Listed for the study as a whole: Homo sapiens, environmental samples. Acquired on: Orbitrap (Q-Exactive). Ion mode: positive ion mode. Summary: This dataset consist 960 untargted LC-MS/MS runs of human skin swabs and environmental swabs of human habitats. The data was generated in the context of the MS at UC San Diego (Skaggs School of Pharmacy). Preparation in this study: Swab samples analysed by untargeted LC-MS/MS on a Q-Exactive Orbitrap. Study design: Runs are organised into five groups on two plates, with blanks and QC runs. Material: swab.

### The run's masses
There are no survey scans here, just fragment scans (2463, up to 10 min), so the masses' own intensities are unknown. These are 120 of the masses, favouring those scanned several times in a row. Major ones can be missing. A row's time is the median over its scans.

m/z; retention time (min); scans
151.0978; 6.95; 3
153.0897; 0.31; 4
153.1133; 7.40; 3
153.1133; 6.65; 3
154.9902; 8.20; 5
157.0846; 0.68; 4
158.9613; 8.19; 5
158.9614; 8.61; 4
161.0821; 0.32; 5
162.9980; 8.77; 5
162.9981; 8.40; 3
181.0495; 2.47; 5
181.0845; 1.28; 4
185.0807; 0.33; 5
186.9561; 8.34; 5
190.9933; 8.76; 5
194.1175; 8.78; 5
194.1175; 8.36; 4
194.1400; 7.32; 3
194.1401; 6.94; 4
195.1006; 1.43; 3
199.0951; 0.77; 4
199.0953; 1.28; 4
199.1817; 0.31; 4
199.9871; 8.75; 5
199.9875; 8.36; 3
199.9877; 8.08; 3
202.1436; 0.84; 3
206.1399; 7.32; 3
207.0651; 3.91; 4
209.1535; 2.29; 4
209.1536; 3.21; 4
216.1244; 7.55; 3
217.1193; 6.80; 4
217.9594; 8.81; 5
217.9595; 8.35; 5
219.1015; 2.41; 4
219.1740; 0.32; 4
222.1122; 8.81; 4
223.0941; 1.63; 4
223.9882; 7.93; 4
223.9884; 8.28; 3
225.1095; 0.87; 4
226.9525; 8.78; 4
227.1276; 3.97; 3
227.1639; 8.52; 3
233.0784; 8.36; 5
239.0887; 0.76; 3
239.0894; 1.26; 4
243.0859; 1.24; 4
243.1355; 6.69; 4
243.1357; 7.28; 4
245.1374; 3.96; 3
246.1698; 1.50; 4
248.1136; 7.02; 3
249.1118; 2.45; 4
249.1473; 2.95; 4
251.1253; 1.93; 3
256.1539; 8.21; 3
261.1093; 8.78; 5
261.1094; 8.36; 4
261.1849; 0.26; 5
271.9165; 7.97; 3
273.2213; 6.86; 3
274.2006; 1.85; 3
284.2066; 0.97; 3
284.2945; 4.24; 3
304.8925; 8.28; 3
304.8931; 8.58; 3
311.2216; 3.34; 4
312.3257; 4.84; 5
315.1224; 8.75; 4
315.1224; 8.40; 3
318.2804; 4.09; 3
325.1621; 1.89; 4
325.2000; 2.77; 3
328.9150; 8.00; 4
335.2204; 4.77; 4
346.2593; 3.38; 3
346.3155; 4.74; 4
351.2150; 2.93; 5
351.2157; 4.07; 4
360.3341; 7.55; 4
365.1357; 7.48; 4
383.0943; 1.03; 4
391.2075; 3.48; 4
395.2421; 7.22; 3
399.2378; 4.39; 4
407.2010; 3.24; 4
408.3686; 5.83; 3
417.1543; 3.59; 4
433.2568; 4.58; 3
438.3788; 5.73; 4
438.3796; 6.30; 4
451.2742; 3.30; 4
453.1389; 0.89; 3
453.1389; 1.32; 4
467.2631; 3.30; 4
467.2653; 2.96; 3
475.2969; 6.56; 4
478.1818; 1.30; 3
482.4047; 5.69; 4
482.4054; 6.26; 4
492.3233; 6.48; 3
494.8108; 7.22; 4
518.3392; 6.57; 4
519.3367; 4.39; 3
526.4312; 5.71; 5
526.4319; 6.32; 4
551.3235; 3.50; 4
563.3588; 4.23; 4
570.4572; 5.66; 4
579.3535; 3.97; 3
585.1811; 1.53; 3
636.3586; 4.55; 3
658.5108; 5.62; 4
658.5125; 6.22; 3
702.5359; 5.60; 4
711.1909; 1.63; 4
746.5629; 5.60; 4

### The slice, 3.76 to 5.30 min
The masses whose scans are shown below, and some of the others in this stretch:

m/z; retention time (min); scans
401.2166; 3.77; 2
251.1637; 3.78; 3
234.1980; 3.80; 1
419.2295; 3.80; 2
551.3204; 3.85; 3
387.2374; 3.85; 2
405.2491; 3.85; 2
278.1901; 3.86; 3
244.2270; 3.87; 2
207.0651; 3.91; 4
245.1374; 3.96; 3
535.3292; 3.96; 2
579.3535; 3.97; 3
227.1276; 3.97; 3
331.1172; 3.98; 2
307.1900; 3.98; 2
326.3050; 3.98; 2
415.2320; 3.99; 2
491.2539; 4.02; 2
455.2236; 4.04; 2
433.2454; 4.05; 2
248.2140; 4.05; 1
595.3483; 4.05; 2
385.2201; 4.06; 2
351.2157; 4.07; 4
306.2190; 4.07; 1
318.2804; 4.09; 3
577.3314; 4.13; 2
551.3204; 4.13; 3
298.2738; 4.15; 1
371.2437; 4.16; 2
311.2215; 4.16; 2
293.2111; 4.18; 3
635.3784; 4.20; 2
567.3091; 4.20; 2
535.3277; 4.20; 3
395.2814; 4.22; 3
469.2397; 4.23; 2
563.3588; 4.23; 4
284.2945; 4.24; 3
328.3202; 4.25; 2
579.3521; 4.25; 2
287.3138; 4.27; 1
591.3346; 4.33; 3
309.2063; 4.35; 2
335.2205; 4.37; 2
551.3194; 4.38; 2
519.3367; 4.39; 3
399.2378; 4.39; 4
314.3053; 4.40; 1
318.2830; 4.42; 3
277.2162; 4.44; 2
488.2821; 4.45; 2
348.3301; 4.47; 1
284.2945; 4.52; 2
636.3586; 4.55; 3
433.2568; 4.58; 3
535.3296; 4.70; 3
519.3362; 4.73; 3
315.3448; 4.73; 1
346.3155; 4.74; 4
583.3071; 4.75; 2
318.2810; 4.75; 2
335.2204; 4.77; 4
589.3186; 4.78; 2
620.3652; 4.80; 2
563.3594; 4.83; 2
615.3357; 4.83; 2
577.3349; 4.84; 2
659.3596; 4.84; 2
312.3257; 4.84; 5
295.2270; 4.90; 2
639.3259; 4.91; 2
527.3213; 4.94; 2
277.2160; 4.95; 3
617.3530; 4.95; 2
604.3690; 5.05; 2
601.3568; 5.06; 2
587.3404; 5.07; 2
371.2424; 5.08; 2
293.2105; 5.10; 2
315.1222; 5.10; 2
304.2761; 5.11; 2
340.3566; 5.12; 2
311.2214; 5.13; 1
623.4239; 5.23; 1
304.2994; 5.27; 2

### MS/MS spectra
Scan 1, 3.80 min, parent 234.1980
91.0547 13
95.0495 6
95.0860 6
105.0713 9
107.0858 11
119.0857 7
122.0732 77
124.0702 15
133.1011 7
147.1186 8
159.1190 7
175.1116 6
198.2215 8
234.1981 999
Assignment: Small ions: 133.1011 C10H13+, 119.0857 C9H11+, 107.0858 C8H11+, 95.0860 C7H11+, 91.0547 C7H7+.

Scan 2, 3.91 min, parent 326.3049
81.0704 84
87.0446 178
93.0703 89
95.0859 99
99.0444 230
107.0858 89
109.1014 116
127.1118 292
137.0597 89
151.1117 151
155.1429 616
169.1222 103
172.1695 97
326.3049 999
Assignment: Tentative composition C20H40NO2+. Confidence 0.78.
Peaks: 326.3049: C20H40NO2+ precursor; 172.1695: C10H22NO+ loss of C10H18O; 169.1222: C10H17O2+ loss of C10H23N; 155.1429: C10H19O+ loss of C10H21NO; 151.1117: C10H15O+; 127.1118: C8H15O+ loss of C12H25NO; 109.1014: C8H13+; 107.0858: C8H11+; 99.0444: C5H7O2+; 95.0859: C7H11+; 93.0703: C7H9+; 87.0446: C4H7O2+; 81.0704: C6H9+

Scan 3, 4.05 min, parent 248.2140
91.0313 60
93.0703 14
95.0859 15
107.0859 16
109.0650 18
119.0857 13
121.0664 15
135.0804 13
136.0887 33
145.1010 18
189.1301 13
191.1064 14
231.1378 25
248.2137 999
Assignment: Small ions: 119.0857 C9H11+, 107.0859 C8H11+, 95.0859 C7H11+, 93.0703 C7H9+.

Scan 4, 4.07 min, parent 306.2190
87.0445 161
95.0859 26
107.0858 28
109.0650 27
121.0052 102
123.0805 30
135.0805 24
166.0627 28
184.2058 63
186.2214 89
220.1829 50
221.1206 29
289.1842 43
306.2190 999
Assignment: Small ions: 109.0650 C7H9O+, 107.0858 C8H11+, 95.0859 C7H11+, 87.0445 C4H7O2+.

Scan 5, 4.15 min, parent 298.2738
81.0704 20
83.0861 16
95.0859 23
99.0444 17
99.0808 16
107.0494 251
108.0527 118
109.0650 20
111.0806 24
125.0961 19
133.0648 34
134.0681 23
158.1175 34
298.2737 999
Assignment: Tentative composition C18H36NO2+. Confidence 0.87.
Peaks: 298.2737: C18H36NO2+ precursor; 158.1175: C8H16NO2+ loss of C10H20; 111.0806: C7H11O+ loss of C11H25NO; 109.0650: C7H9O+; 107.0494: C7H7O+; 99.0808: C6H11O+ loss of C12H25NO; 99.0444: C5H7O2+ loss of C13H29N; 95.0859: C7H11+; 83.0861: C6H11+; 81.0704: C6H9+

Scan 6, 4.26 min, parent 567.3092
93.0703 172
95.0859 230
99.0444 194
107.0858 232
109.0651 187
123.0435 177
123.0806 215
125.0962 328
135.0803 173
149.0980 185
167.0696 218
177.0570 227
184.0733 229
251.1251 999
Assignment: Small ions: 109.0651 C7H9O+, 107.0858 C8H11+, 99.0444 C5H7O2+, 95.0859 C7H11+, 93.0703 C7H9+.

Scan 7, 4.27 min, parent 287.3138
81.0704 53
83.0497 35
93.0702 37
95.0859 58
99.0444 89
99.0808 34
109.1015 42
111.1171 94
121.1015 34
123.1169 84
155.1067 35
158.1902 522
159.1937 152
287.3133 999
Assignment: Tentative composition C18H40NO+. The selected precursor is its M+1 isotope peak. Confidence 0.83.

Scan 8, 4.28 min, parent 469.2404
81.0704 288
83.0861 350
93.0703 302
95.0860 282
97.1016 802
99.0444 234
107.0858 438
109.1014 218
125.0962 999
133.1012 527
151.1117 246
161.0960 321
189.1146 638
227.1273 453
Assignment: Tentative composition C22H38NaO9+.
Peaks: 227.1273: C12H19O4+; 161.0960: C11H13O+; 151.1117: C10H15O+; 133.1012: C10H13+; 109.1014: C8H13+; 107.0858: C8H11+; 99.0444: C5H7O2+; 97.1016: C7H13+; 95.0860: C7H11+; 93.0703: C7H9+; 83.0861: C6H11+; 81.0704: C6H9+

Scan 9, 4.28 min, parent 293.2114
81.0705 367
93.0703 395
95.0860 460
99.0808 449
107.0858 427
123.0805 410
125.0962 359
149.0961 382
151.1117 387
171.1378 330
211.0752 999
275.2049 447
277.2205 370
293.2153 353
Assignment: The ion is C18H29O3+. Confidence 0.94.
Peaks: 171.1378: C10H19O2+ loss of C8H10O; 151.1117: C10H15O+ loss of C8H14O2; 107.0858: C8H11+ loss of C10H18O3; 99.0808: C6H11O+ loss of C12H18O2; 95.0860: C7H11+ loss of C11H18O3; 93.0703: C7H9+; 81.0705: C6H9+

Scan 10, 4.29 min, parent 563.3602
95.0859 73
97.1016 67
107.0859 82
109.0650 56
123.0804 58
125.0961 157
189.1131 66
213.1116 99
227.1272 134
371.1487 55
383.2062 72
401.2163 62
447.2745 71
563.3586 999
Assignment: Small ions: 109.0650 C7H9O+, 107.0859 C8H11+, 97.1016 C7H13+, 95.0859 C7H11+.

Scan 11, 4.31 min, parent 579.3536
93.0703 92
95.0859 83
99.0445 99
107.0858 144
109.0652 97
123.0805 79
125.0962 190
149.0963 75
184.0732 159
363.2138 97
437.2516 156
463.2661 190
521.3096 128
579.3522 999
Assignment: Small ions: 109.0652 C7H9O+, 107.0858 C8H11+, 99.0445 C5H7O2+, 95.0859 C7H11+, 93.0703 C7H9+.

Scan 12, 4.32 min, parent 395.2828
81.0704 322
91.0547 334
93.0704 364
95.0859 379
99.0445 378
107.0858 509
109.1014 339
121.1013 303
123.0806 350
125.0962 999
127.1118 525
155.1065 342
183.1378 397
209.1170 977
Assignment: Candidate ion formulas, none certain: C20H43O5S+ 0.09. Small ions: 155.1065 C9H15O2+, 127.1118 C8H15O+, 109.1014 C8H13+, 107.0858 C8H11+, 99.0445 C5H7O2+, 95.0859 C7H11+, 93.0704 C7H9+, 91.0547 C7H7+, 81.0704 C6H9+.

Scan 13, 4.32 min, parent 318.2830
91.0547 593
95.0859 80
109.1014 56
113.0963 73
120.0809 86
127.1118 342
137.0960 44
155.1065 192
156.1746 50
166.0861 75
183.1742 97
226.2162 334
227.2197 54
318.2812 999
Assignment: Small ions: 156.1746 C10H22N+, 113.0963 C7H13O+, 109.1014 C8H13+, 95.0859 C7H11+, 91.0547 C7H7+.

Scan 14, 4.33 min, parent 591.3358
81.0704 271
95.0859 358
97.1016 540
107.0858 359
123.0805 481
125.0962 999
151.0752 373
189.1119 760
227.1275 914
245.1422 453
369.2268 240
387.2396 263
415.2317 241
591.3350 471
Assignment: Candidate ion formulas, none certain: C29H51O12+ 0.85. Top candidate: [M+H]+ of C29H50O12. Assuming C29H51O12+: fragments: 415.2317 C21H35O8+, 369.2268 C20H33O6+, 227.1275 C12H19O4+, 189.1119 C9H17O4+, 151.0752 C9H11O2+, 107.0858 C8H11+, 97.1016 C7H13+, 95.0859 C7H11+, 81.0704 C6H9+.

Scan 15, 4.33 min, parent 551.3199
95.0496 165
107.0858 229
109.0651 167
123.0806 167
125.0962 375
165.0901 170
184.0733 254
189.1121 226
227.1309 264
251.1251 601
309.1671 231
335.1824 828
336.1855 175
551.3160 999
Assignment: Small ions: 109.0651 C7H9O+, 107.0858 C8H11+, 95.0496 C6H7O+.

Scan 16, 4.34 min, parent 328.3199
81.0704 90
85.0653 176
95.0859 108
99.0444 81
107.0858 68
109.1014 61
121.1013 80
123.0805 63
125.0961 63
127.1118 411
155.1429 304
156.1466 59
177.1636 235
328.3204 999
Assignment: The ion is C20H42NO2+. A better scan would help confirm this. Confidence 0.94.
Peaks: 328.3204: C20H42NO2+ precursor; 177.1636: C13H21+; 155.1429: C10H19O+ loss of C10H23NO; 127.1118: C8H15O+; 109.1014: C8H13+; 107.0858: C8H11+; 99.0444: C5H7O2+; 95.0859: C7H11+; 85.0653: C5H9O+; 81.0704: C6H9+

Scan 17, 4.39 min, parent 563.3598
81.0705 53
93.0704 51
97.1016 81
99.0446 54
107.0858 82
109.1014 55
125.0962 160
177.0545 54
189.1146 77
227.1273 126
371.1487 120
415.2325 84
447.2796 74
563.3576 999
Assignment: Small ions: 109.1014 C8H13+, 107.0858 C8H11+, 99.0446 C5H7O2+, 97.1016 C7H13+, 93.0704 C7H9+, 81.0705 C6H9+.

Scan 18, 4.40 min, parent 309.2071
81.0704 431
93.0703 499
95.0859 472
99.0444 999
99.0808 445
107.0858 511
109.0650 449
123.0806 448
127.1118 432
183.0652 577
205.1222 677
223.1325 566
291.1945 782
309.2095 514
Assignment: Small ions: 127.1118 C8H15O+, 109.0650 C7H9O+, 107.0858 C8H11+, 99.0808 C6H11O+, 99.0444 C5H7O2+, 95.0859 C7H11+, 93.0703 C7H9+, 81.0704 C6H9+.

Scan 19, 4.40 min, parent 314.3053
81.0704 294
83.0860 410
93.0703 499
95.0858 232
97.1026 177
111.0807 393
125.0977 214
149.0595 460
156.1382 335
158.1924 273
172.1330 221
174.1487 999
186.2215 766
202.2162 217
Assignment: Candidate ion formulas, none certain: C19H40NO2+ 0.88. Top candidate: [M+H]+ of C19H39NO2. Assuming C19H40NO2+: fragment formulas: 202.2162 C12H28NO+, 186.2215 C12H28N+, 174.1487 C9H20NO2+, 172.1330 C9H18NO2+, 156.1382 C9H18NO+, 111.0807 C7H11O+, 95.0858 C7H11+, 93.0703 C7H9+, 83.0860 C6H11+, 81.0704 C6H9+.

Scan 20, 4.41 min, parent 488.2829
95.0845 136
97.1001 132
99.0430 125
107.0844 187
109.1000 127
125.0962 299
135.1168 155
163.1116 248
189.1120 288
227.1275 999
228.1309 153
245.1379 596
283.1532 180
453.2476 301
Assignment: Mass differences fit H2O + NH3 to 453.2476. Small ions: 163.1116 C11H15O+, 135.1168 C10H15+.

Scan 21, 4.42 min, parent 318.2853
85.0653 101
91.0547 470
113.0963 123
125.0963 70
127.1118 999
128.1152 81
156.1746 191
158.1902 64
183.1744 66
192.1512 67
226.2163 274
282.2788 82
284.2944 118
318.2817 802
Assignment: Small ions: 113.0963 C7H13O+, 91.0547 C7H7+, 85.0653 C5H9O+.

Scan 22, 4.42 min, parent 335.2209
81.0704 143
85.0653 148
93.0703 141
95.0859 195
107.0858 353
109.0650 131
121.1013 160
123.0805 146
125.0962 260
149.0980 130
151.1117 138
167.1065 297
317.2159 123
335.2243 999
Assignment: Small ions: 151.1117 C10H15O+, 109.0650 C7H9O+, 107.0858 C8H11+, 95.0859 C7H11+, 93.0703 C7H9+, 85.0653 C5H9O+, 81.0704 C6H9+.

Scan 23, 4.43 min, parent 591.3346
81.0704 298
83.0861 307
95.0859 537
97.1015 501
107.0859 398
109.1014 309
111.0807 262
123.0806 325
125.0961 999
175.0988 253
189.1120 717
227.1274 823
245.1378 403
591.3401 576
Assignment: Tentative composition C29H51O12+. This ion alone may not settle the call. Confidence 0.55.
Peaks: 591.3401: C29H51O12+ precursor; 245.1378: C12H21O5+; 227.1274: C12H19O4+; 189.1120: C9H17O4+; 111.0807: C7H11O+; 109.1014: C8H13+; 107.0859: C8H11+; 97.1015: C7H13+; 95.0859: C7H11+; 83.0861: C6H11+; 81.0704: C6H9+

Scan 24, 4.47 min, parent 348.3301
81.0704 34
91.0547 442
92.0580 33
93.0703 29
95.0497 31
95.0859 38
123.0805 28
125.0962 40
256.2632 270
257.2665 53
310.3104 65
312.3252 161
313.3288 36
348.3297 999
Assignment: Small ions: 95.0859 C7H11+, 95.0497 C6H7O+, 93.0703 C7H9+, 91.0547 C7H7+, 81.0704 C6H9+.

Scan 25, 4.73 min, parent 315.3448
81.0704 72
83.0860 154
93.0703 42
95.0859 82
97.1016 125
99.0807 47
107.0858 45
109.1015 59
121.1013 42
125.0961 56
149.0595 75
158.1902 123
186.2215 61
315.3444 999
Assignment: Small ions: 109.1015 C8H13+, 107.0858 C8H11+, 99.0807 C6H11O+, 97.1016 C7H13+, 95.0859 C7H11+, 93.0703 C7H9+, 83.0860 C6H11+, 81.0704 C6H9+.

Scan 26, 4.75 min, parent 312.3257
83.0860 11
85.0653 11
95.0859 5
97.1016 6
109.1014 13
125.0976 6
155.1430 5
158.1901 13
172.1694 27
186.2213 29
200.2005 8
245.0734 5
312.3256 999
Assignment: Tentative composition C20H42NO+. Confidence 0.61.
Peaks: 312.3256: C20H42NO+ precursor; 200.2005: C12H26NO+ loss of C8H16; 186.2213: C12H28N+ loss of C8H14O; 172.1694: C10H22NO+ loss of C10H20; 158.1901: C10H24N+ loss of C10H18O; 155.1430: C10H19O+ loss of C10H23N; 109.1014: C8H13+; 97.1016: C7H13+; 95.0859: C7H11+; 85.0653: C5H9O+; 83.0860: C6H11+

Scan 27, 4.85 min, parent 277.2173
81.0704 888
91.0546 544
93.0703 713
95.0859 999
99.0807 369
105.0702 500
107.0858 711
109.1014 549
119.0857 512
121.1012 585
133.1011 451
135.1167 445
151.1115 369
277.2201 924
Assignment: C18H28O2, [M+H]+: FA 18:4 or an isomer (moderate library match).
Peaks: 151.1115: C10H15O+ loss of C8H14O; 135.1167: C10H15+ loss of C8H14O2; 133.1011: C10H13+ loss of C8H16O2; 119.0857: C9H11+ loss of C9H18O2; 109.1014: C8H13+ loss of C10H16O2; 107.0858: C8H11+ loss of C10H18O2; 105.0702: C8H9+ loss of C10H20O2; 99.0807: C6H11O+ loss of C12H18O; 95.0859: C7H11+ loss of C11H18O2; 93.0703: C7H9+ loss of C11H20O2; 91.0546: C7H7+ loss of C11H22O2; 81.0704: C6H9+ loss of C12H20O2

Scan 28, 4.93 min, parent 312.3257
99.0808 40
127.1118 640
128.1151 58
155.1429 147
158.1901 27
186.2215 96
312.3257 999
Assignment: The ion is C20H42NO+. Confidence 0.99.
Peaks: 312.3257: C20H42NO+ precursor; 186.2215: C12H28N+ loss of C8H14O; 158.1901: C10H24N+ loss of C10H18O; 155.1429: C10H19O+ loss of C10H23N; 127.1118: C8H15O+ loss of C12H27N; 99.0808: C6H11O+

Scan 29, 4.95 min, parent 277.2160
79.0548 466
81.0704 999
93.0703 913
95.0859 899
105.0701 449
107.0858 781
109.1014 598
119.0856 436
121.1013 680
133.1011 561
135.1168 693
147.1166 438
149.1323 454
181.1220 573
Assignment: [M+H]+ of C18H28O2. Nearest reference: FA 18:4; the fit is partial.
Peaks: 149.1323: C11H17+ loss of C7H12O2; 147.1166: C11H15+ loss of C7H14O2; 135.1168: C10H15+ loss of C8H14O2; 133.1011: C10H13+ loss of C8H16O2; 119.0856: C9H11+ loss of C9H18O2; 109.1014: C8H13+ loss of C10H16O2; 107.0858: C8H11+ loss of C10H18O2; 105.0701: C8H9+ loss of C10H20O2; 95.0859: C7H11+ loss of C11H18O2; 93.0703: C7H9+ loss of C11H20O2; 81.0704: C6H9+ loss of C12H20O2; 79.0548: C6H7+ loss of C12H22O2

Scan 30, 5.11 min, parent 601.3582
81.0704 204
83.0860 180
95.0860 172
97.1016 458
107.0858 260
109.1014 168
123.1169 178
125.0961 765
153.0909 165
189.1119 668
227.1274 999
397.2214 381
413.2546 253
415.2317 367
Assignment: The ion is C31H53O11+. This ion alone may not settle the call. Confidence 0.93.
Peaks: 415.2317: C21H35O8+ loss of C10H18O3; 413.2546: C22H37O7+ loss of C9H16O4; 397.2214: C21H33O7+; 227.1274: C12H19O4+; 189.1119: C9H17O4+; 153.0909: C9H13O2+; 123.1169: C9H15+; 109.1014: C8H13+; 107.0858: C8H11+; 97.1016: C7H13+; 95.0860: C7H11+; 83.0860: C6H11+; 81.0704: C6H9+

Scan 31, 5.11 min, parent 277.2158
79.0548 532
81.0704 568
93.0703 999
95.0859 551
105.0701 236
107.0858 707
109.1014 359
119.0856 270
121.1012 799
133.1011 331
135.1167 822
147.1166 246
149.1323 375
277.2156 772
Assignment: The ion is C18H29O2+. Confidence 1.00.
Peaks: 277.2156: C18H29O2+ precursor; 149.1323: C11H17+ loss of C7H12O2; 147.1166: C11H15+ loss of C7H14O2; 135.1167: C10H15+ loss of C8H14O2; 133.1011: C10H13+ loss of C8H16O2; 119.0856: C9H11+ loss of C9H18O2; 109.1014: C8H13+ loss of C10H16O2; 107.0858: C8H11+ loss of C10H18O2; 105.0701: C8H9+ loss of C10H20O2; 95.0859: C7H11+ loss of C11H18O2; 93.0703: C7H9+ loss of C11H20O2; 81.0704: C6H9+ loss of C12H20O2; 79.0548: C6H7+ loss of C12H22O2

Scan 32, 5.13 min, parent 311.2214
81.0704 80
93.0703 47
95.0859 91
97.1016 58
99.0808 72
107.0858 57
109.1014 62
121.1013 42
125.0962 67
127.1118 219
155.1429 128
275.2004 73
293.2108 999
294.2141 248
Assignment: The ion is C18H31O4+. Confidence 1.00.
Peaks: 293.2108: C18H29O3+ loss of H2O; 275.2004: C18H27O2+ loss of 2 H2O; 155.1429: C10H19O+ loss of C8H12O3; 127.1118: C8H15O+ loss of C10H16O3; 109.1014: C8H13+; 107.0858: C8H11+; 99.0808: C6H11O+; 97.1016: C7H13+; 95.0859: C7H11+; 93.0703: C7H9+; 81.0704: C6H9+

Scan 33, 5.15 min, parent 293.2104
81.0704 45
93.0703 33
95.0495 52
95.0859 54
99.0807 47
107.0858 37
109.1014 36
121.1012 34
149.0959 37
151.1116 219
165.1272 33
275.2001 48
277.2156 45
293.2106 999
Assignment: The ion is C18H29O3+. Confidence 1.00.
Peaks: 293.2106: C18H29O3+ precursor; 275.2001: C18H27O2+ loss of H2O; 165.1272: C11H17O+ loss of C7H12O2; 151.1116: C10H15O+ loss of C8H14O2; 109.1014: C8H13+ loss of C10H16O3; 107.0858: C8H11+ loss of C10H18O3; 99.0807: C6H11O+ loss of C12H18O2; 95.0859: C7H11+ loss of C11H18O3; 95.0495: C6H7O+ loss of C12H22O2; 93.0703: C7H9+; 81.0704: C6H9+

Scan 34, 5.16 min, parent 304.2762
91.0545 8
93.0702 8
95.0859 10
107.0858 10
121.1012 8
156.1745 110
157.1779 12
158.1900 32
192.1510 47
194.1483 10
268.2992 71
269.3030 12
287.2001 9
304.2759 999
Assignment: The ion is C18H39ClN+. Confidence 0.96. Class: Organonitrogen compounds.
Structure candidates for C18H39ClN [M]+, most likely first: CCCCCCCC[N+](C)(C)CCCCCCCCCl (in silico): 19%; none of these: 81%
Peaks: 304.2759: C18H39ClN+ precursor; 268.2992: C18H38N+ loss of HCl; 192.1510: C10H23ClN+ loss of C8H16; 158.1900: C10H24N+ loss of C8H15Cl; 156.1745: C10H22N+ loss of C8H17Cl

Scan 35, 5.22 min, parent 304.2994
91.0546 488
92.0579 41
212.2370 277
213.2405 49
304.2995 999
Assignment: [M]+ of C21H38N: Benzododecinium, CCCCCCCCCCCC[N+](C)(C)Cc1ccccc1, or an isomer much like it. Confidence 0.97.
Peaks: 304.2995: C21H38N+ precursor; 212.2370: C14H30N+ loss of C7H8; 91.0546: C7H7+

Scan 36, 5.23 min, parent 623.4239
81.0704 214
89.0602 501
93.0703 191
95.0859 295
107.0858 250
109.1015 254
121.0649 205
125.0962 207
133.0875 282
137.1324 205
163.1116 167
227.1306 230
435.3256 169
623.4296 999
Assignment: Small ions: 163.1116 C11H15O+, 137.1324 C10H17+, 121.0649 C8H9O+, 109.1015 C8H13+, 107.0858 C8H11+, 95.0859 C7H11+, 93.0703 C7H9+, 89.0602 C4H9O2+, 81.0704 C6H9+.

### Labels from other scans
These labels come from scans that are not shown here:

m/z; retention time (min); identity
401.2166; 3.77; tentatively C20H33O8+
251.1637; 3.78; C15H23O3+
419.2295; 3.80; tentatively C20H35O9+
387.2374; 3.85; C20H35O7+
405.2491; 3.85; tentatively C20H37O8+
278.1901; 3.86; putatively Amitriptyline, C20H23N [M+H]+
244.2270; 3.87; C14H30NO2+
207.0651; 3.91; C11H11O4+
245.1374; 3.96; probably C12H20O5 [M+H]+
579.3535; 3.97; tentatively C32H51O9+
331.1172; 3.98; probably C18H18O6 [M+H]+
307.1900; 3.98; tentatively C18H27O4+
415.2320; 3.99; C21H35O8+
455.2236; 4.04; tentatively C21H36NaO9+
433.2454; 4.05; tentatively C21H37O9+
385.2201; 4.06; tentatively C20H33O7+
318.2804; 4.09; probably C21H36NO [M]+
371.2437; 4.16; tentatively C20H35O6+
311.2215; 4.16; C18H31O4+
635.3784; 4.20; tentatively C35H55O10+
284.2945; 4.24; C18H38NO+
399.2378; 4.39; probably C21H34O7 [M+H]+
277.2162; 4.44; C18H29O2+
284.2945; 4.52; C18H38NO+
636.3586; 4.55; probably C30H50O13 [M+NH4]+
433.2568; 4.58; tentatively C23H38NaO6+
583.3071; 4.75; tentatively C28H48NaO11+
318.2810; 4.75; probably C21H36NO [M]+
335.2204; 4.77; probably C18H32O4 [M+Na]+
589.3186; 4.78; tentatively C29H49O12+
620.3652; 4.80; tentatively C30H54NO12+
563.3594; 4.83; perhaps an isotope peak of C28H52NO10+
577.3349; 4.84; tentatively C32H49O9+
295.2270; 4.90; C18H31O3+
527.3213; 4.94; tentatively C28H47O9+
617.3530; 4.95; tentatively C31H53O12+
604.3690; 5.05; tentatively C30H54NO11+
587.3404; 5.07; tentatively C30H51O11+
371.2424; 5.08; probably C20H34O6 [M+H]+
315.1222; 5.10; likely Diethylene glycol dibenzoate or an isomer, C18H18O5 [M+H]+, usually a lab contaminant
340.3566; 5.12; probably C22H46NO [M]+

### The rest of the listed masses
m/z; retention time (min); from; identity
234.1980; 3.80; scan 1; unlabelled
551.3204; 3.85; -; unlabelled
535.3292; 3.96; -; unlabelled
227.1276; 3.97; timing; probably [M+H-H2O]+ of the molecule that gives 245.1374 (C12H20O5)
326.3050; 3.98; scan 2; tentatively C20H40NO2+
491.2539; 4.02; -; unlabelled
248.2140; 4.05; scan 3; unlabelled
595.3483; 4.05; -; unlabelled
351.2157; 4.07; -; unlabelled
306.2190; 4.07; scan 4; unlabelled
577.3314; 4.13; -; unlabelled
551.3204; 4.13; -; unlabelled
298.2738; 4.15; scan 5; tentatively C18H36NO2+
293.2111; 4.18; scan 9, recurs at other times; C18H29O3+ (perhaps background, or a peak's tail)
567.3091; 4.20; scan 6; unlabelled
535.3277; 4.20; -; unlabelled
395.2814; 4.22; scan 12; unlabelled
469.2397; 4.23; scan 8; tentatively C22H38NaO9+
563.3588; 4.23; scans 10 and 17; unlabelled
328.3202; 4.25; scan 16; probably C20H42NO2+
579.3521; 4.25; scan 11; unlabelled
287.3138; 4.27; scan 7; perhaps an isotope peak of C18H40NO+
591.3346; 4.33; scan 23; tentatively C29H51O12+
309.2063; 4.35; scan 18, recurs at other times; unlabelled (perhaps background, or a peak's tail)
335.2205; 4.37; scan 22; unlabelled
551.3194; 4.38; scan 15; unlabelled
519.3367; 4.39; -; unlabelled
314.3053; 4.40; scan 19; unlabelled
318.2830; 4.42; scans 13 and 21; unlabelled
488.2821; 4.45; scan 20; unlabelled
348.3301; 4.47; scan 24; unlabelled
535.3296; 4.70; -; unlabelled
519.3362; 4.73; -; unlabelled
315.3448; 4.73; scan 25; unlabelled
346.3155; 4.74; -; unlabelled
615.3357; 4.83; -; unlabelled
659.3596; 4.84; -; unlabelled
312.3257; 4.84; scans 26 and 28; tentatively C20H42NO+
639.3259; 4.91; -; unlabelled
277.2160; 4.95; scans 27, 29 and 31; tentatively FA 18:4 or an isomer, C18H28O2 [M+H]+
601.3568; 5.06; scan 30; probably C31H53O11+
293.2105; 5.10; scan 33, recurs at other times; C18H29O3+ (perhaps background, or a peak's tail)
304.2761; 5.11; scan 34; C18H39ClN+
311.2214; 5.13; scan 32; C18H31O4+
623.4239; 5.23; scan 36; unlabelled
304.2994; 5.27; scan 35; Benzododecinium or an isomer, C21H38N [M]+, usually a lab contaminant

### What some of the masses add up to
- At 3.96 min, 2 masses probably come from one molecule, C12H20O5: 245.1374 [M+H]+ and 227.1276 [M+H-H2O]+.